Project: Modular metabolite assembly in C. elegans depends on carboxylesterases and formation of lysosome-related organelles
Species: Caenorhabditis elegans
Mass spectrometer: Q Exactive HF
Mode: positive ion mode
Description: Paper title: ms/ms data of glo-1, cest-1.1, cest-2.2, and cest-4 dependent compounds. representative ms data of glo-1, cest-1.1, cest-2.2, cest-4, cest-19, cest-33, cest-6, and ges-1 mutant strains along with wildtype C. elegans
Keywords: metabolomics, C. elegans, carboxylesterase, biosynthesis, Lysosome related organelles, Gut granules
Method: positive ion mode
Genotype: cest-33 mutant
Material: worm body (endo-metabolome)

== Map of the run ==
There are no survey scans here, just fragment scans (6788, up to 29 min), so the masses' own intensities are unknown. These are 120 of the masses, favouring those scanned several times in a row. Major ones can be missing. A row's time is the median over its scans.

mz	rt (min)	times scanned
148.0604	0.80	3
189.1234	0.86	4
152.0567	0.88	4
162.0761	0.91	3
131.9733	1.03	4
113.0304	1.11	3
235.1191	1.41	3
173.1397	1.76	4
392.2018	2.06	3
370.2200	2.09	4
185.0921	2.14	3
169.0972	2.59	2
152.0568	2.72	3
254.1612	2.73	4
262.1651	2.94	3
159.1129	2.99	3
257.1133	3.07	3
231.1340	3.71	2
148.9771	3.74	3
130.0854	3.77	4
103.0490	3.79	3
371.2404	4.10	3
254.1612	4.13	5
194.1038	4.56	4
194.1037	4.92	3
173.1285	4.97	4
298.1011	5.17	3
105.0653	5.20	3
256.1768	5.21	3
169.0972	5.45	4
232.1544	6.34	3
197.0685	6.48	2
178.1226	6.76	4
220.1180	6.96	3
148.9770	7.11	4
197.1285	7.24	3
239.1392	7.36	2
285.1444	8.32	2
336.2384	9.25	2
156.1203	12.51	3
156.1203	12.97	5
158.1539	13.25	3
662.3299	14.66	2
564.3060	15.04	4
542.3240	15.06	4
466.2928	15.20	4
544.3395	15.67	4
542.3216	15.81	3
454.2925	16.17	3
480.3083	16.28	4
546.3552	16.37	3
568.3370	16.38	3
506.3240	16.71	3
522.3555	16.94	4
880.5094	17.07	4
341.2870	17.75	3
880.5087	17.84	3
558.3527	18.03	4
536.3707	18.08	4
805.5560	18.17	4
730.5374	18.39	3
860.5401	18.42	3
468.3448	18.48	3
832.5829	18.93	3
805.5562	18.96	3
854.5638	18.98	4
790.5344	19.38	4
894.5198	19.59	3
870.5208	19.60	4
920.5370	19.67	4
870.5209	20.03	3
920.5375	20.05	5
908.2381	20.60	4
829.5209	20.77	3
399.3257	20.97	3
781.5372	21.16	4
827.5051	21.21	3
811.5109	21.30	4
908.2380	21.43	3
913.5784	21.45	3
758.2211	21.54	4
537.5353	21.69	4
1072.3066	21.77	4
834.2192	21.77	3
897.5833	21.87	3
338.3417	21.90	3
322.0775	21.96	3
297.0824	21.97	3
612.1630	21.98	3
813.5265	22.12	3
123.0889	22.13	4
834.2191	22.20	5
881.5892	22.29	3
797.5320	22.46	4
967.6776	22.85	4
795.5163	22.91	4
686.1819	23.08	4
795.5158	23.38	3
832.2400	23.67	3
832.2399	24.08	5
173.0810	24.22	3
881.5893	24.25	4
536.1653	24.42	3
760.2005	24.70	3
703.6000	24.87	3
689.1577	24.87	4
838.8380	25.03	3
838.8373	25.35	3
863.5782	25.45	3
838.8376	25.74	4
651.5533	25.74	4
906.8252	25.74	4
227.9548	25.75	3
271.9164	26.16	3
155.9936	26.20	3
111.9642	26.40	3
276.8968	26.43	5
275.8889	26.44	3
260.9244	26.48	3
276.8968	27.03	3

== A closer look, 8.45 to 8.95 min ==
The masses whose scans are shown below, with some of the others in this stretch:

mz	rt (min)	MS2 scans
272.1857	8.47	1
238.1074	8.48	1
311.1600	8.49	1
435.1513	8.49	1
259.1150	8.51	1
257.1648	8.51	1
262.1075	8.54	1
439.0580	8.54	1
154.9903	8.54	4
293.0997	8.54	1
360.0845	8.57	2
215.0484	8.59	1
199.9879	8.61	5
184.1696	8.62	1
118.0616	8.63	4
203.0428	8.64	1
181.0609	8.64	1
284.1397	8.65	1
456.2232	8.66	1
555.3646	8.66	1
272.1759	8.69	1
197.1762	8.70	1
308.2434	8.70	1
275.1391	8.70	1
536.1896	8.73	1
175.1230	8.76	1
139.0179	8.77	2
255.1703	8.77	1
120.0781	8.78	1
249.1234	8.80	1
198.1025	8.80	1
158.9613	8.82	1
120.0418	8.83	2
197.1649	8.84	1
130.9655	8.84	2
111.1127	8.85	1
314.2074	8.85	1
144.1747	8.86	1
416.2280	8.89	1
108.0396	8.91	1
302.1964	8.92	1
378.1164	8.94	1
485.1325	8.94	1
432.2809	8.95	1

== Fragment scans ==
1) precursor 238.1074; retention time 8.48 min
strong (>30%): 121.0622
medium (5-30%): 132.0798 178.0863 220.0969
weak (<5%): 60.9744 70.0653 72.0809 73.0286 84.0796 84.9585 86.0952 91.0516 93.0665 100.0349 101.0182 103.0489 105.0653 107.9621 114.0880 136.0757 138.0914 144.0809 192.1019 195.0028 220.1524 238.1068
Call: Best ion formula, uncertain: C12H16NO4+. This spectrum alone may not be enough to confirm it. Much of the strong signal is not assigned to this ion.

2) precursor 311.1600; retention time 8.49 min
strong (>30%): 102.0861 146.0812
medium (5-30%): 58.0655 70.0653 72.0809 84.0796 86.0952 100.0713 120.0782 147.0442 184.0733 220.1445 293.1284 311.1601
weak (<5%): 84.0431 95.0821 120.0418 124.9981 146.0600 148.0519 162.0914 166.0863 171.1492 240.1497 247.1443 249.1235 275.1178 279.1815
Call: Best ion formula, uncertain: C15H23N2O5+. This spectrum alone may not be enough to confirm it.

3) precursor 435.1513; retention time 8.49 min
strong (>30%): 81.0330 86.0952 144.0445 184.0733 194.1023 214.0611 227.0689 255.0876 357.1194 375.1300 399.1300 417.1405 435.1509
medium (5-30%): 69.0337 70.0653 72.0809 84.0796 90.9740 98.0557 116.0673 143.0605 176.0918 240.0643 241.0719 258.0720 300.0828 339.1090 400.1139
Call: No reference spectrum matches. Formula: undetermined. Small ions: 81.0330 C5H5O+.

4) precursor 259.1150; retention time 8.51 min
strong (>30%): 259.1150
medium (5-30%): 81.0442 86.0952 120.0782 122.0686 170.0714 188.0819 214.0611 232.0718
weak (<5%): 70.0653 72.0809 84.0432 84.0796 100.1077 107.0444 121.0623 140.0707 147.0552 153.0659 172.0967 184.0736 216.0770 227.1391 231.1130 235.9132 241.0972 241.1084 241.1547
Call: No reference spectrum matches. Formula: undetermined. Small ions: 81.0442 C4H5N2+.

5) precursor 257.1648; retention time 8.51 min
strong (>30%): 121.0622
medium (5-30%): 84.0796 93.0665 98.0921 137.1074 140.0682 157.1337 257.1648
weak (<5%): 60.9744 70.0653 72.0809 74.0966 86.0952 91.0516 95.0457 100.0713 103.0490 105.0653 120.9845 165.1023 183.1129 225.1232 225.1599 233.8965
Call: Best ion formula, uncertain: C16H21N2O+. Another ion of the same compound would help confirm this. Much of the strong signal is not assigned to this ion.

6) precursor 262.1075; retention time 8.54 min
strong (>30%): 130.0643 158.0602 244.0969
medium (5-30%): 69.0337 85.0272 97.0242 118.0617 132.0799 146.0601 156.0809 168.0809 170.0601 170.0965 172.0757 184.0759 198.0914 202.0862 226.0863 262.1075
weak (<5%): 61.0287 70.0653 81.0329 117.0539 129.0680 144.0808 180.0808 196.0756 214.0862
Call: Best ion formula, uncertain: C14H16NO4+. A better scan would help confirm this. Confidence 0.86.
Peak assignments: m/z 69.0337 C4H5O+ loss of C10H11NO3; m/z 81.0329 C5H5O+ loss of C9H11NO3; m/z 85.0272 C4H5O2+ loss of C10H11NO2; m/z 130.0643 C9H8N+ loss of C5H8O4; m/z 132.0799 C9H10N+ loss of C5H6O4; m/z 262.1075 C14H16NO4+ (precursor)

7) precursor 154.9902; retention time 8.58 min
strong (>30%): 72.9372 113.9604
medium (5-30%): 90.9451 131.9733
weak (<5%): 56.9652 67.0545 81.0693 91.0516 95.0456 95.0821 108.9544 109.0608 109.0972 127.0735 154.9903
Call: Likely inorganic or metal-containing ion. Confidence 0.80.

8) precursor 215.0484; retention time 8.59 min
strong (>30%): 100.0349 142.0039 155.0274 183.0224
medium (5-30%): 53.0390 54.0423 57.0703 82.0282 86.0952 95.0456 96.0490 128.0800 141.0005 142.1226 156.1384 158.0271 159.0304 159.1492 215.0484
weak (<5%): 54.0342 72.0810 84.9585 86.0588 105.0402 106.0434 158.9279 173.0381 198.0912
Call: Best ion formula, uncertain: C8H11N2O3S+. This spectrum alone may not be enough to confirm it.

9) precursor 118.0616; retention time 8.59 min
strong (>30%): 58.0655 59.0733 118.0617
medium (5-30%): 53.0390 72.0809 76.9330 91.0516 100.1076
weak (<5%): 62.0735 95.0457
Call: Best ion formula, uncertain: C3H8N3O2+. This spectrum alone may not be enough to confirm it.

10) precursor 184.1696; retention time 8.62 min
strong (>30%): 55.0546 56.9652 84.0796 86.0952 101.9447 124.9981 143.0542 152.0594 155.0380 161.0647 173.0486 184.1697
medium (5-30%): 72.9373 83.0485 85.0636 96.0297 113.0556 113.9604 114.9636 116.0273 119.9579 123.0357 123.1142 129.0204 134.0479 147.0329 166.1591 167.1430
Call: Composition C11H22NO+; not identified further. Much of the strong signal is not assigned to this ion.

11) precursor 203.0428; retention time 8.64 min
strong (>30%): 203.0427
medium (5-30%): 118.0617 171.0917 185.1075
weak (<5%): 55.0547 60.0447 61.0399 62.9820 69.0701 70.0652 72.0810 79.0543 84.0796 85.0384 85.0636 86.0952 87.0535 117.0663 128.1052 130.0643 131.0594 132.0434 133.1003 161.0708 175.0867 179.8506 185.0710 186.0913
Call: Composition C8H8N2NaO3+; not identified further. Another ion of the same compound would help confirm this.

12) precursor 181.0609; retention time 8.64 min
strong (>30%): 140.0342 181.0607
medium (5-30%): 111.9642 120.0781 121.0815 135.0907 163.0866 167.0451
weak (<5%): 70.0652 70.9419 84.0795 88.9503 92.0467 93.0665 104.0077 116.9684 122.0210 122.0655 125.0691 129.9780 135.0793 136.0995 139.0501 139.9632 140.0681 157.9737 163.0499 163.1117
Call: Composition C8H9N2O3+; not identified further. A better scan would help confirm this. Confidence 0.98.
Peak assignments: m/z 140.0342 C6H6NO3+ loss of C2H3N; m/z 181.0607 C8H9N2O3+ (precursor)

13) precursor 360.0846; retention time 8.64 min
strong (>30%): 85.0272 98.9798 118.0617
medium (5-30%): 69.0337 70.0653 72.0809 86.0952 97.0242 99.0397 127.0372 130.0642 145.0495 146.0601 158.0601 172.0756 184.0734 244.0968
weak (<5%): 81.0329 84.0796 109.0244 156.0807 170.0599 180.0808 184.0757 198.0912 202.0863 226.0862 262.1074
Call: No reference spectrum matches. Formula: undetermined. Small ions: 145.0495 C7H5N4+, 130.0642 C9H8N+.

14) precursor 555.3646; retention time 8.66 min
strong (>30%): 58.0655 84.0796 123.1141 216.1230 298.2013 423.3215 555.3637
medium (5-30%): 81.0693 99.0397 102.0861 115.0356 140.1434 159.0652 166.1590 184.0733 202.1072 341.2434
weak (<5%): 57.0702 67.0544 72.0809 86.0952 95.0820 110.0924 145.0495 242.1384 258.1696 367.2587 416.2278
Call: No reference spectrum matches. Formula: undetermined. Small ions: 159.0652 C8H7N4+, 81.0693 C6H9+.

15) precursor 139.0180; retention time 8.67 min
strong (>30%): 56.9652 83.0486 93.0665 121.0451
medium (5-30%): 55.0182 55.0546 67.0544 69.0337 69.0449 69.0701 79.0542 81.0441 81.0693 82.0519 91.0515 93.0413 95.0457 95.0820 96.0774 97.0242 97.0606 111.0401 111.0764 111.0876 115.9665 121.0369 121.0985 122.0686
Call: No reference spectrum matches. Formula: undetermined.

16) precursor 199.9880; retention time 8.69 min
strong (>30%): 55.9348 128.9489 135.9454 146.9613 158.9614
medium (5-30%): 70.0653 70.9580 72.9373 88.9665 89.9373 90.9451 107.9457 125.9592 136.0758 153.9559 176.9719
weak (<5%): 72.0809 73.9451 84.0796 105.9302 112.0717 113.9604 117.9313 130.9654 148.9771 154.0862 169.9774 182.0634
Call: Likely inorganic or metal-containing ion. Confidence 0.80.

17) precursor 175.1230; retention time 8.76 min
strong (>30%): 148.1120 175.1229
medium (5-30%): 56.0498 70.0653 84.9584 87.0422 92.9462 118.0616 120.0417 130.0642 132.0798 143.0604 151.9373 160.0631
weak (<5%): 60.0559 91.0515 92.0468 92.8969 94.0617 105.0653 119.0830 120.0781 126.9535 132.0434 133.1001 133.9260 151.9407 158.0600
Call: Best ion formula, uncertain: C11H15N2+. Confidence 0.66.
Peak assignments: m/z 56.0498 C3H6N+ loss of C8H9N; m/z 70.0653 C4H8N+ loss of C7H7N; m/z 130.0642 C9H8N+ loss of C2H7N; m/z 132.0798 C9H10N+ loss of C2H5N; m/z 148.1120 C10H14N+ loss of HCN; m/z 175.1229 C11H15N2+ (precursor)
Candidates for C11H16N2O [M+H-H2O]+, with the chance of each: tocainide, Cc1cccc(C)c1NC(=O)C(C)N, p=0.26; something else, p=0.74

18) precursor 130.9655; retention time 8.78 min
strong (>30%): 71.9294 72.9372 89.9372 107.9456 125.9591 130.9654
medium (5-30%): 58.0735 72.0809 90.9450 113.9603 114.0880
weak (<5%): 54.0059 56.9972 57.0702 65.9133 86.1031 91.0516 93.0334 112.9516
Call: Likely inorganic or metal-containing ion. Confidence 0.80.

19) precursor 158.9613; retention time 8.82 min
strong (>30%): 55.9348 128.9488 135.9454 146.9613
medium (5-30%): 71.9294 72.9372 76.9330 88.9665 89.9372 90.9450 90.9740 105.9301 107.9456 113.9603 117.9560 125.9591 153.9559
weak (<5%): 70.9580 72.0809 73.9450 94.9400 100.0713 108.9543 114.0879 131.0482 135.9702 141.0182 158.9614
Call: Likely inorganic or metal-containing ion. Confidence 0.80.

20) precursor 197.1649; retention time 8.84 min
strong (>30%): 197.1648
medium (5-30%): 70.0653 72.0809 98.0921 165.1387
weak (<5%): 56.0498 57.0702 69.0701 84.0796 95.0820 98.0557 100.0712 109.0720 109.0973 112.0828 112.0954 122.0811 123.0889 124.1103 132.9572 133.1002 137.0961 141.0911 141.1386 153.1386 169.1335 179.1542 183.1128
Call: Ion C11H21N2O+, likely [M+H]+ of C11H20N2O; structure open.

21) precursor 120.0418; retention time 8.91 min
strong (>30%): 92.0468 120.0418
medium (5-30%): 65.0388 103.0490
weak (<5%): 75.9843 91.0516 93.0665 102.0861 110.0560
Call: Best ion formula, uncertain: C5H7NNaO+. Confidence 0.55.
Peak assignments: m/z 65.0388 C5H5+ loss of H2NNaO; m/z 92.0468 C4H7NNa+ loss of CO; m/z 120.0418 C5H7NNaO+ (precursor)

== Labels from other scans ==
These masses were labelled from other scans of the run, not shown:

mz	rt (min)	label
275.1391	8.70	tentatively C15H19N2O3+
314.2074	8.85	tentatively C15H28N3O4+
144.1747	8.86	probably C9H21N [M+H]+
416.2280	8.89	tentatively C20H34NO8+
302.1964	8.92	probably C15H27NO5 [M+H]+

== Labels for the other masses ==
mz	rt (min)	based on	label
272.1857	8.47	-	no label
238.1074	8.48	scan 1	tentatively C12H16NO4+ (the spectrum may be mixed)
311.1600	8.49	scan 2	tentatively C15H23N2O5+
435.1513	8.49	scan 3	no label
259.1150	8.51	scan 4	no label
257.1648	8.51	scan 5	tentatively C16H21N2O+ (the spectrum may be mixed)
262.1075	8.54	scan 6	tentatively C14H16NO4+
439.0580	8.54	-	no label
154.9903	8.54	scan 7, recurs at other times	probably an inorganic or metal-containing ion (perhaps background, or a peak's tail)
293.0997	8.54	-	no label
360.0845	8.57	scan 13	no label
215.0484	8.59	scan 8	tentatively C8H11N2O3S+
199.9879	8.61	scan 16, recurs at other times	probably an inorganic or metal-containing ion (perhaps background, or a peak's tail)
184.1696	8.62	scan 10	probably C11H22NO+ (the spectrum may be mixed)
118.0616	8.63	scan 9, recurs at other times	tentatively C3H8N3O2+ (perhaps background, or a peak's tail)
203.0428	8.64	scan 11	probably C8H8N2NaO3+
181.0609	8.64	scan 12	probably C8H9N2O3+
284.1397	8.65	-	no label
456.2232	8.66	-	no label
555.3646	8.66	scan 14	no label
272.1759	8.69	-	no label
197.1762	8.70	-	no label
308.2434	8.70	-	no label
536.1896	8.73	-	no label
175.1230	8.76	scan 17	tentatively C11H15N2+
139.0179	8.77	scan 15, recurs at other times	no label (perhaps background, or a peak's tail)
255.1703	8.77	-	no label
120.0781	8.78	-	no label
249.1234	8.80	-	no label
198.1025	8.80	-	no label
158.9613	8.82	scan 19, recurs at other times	probably an inorganic or metal-containing ion (perhaps background, or a peak's tail)
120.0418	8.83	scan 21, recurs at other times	tentatively C5H7NNaO+ (perhaps background, or a peak's tail)
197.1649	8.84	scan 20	probably C11H20N2O [M+H]+
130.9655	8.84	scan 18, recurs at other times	probably an inorganic or metal-containing ion (perhaps background, or a peak's tail)
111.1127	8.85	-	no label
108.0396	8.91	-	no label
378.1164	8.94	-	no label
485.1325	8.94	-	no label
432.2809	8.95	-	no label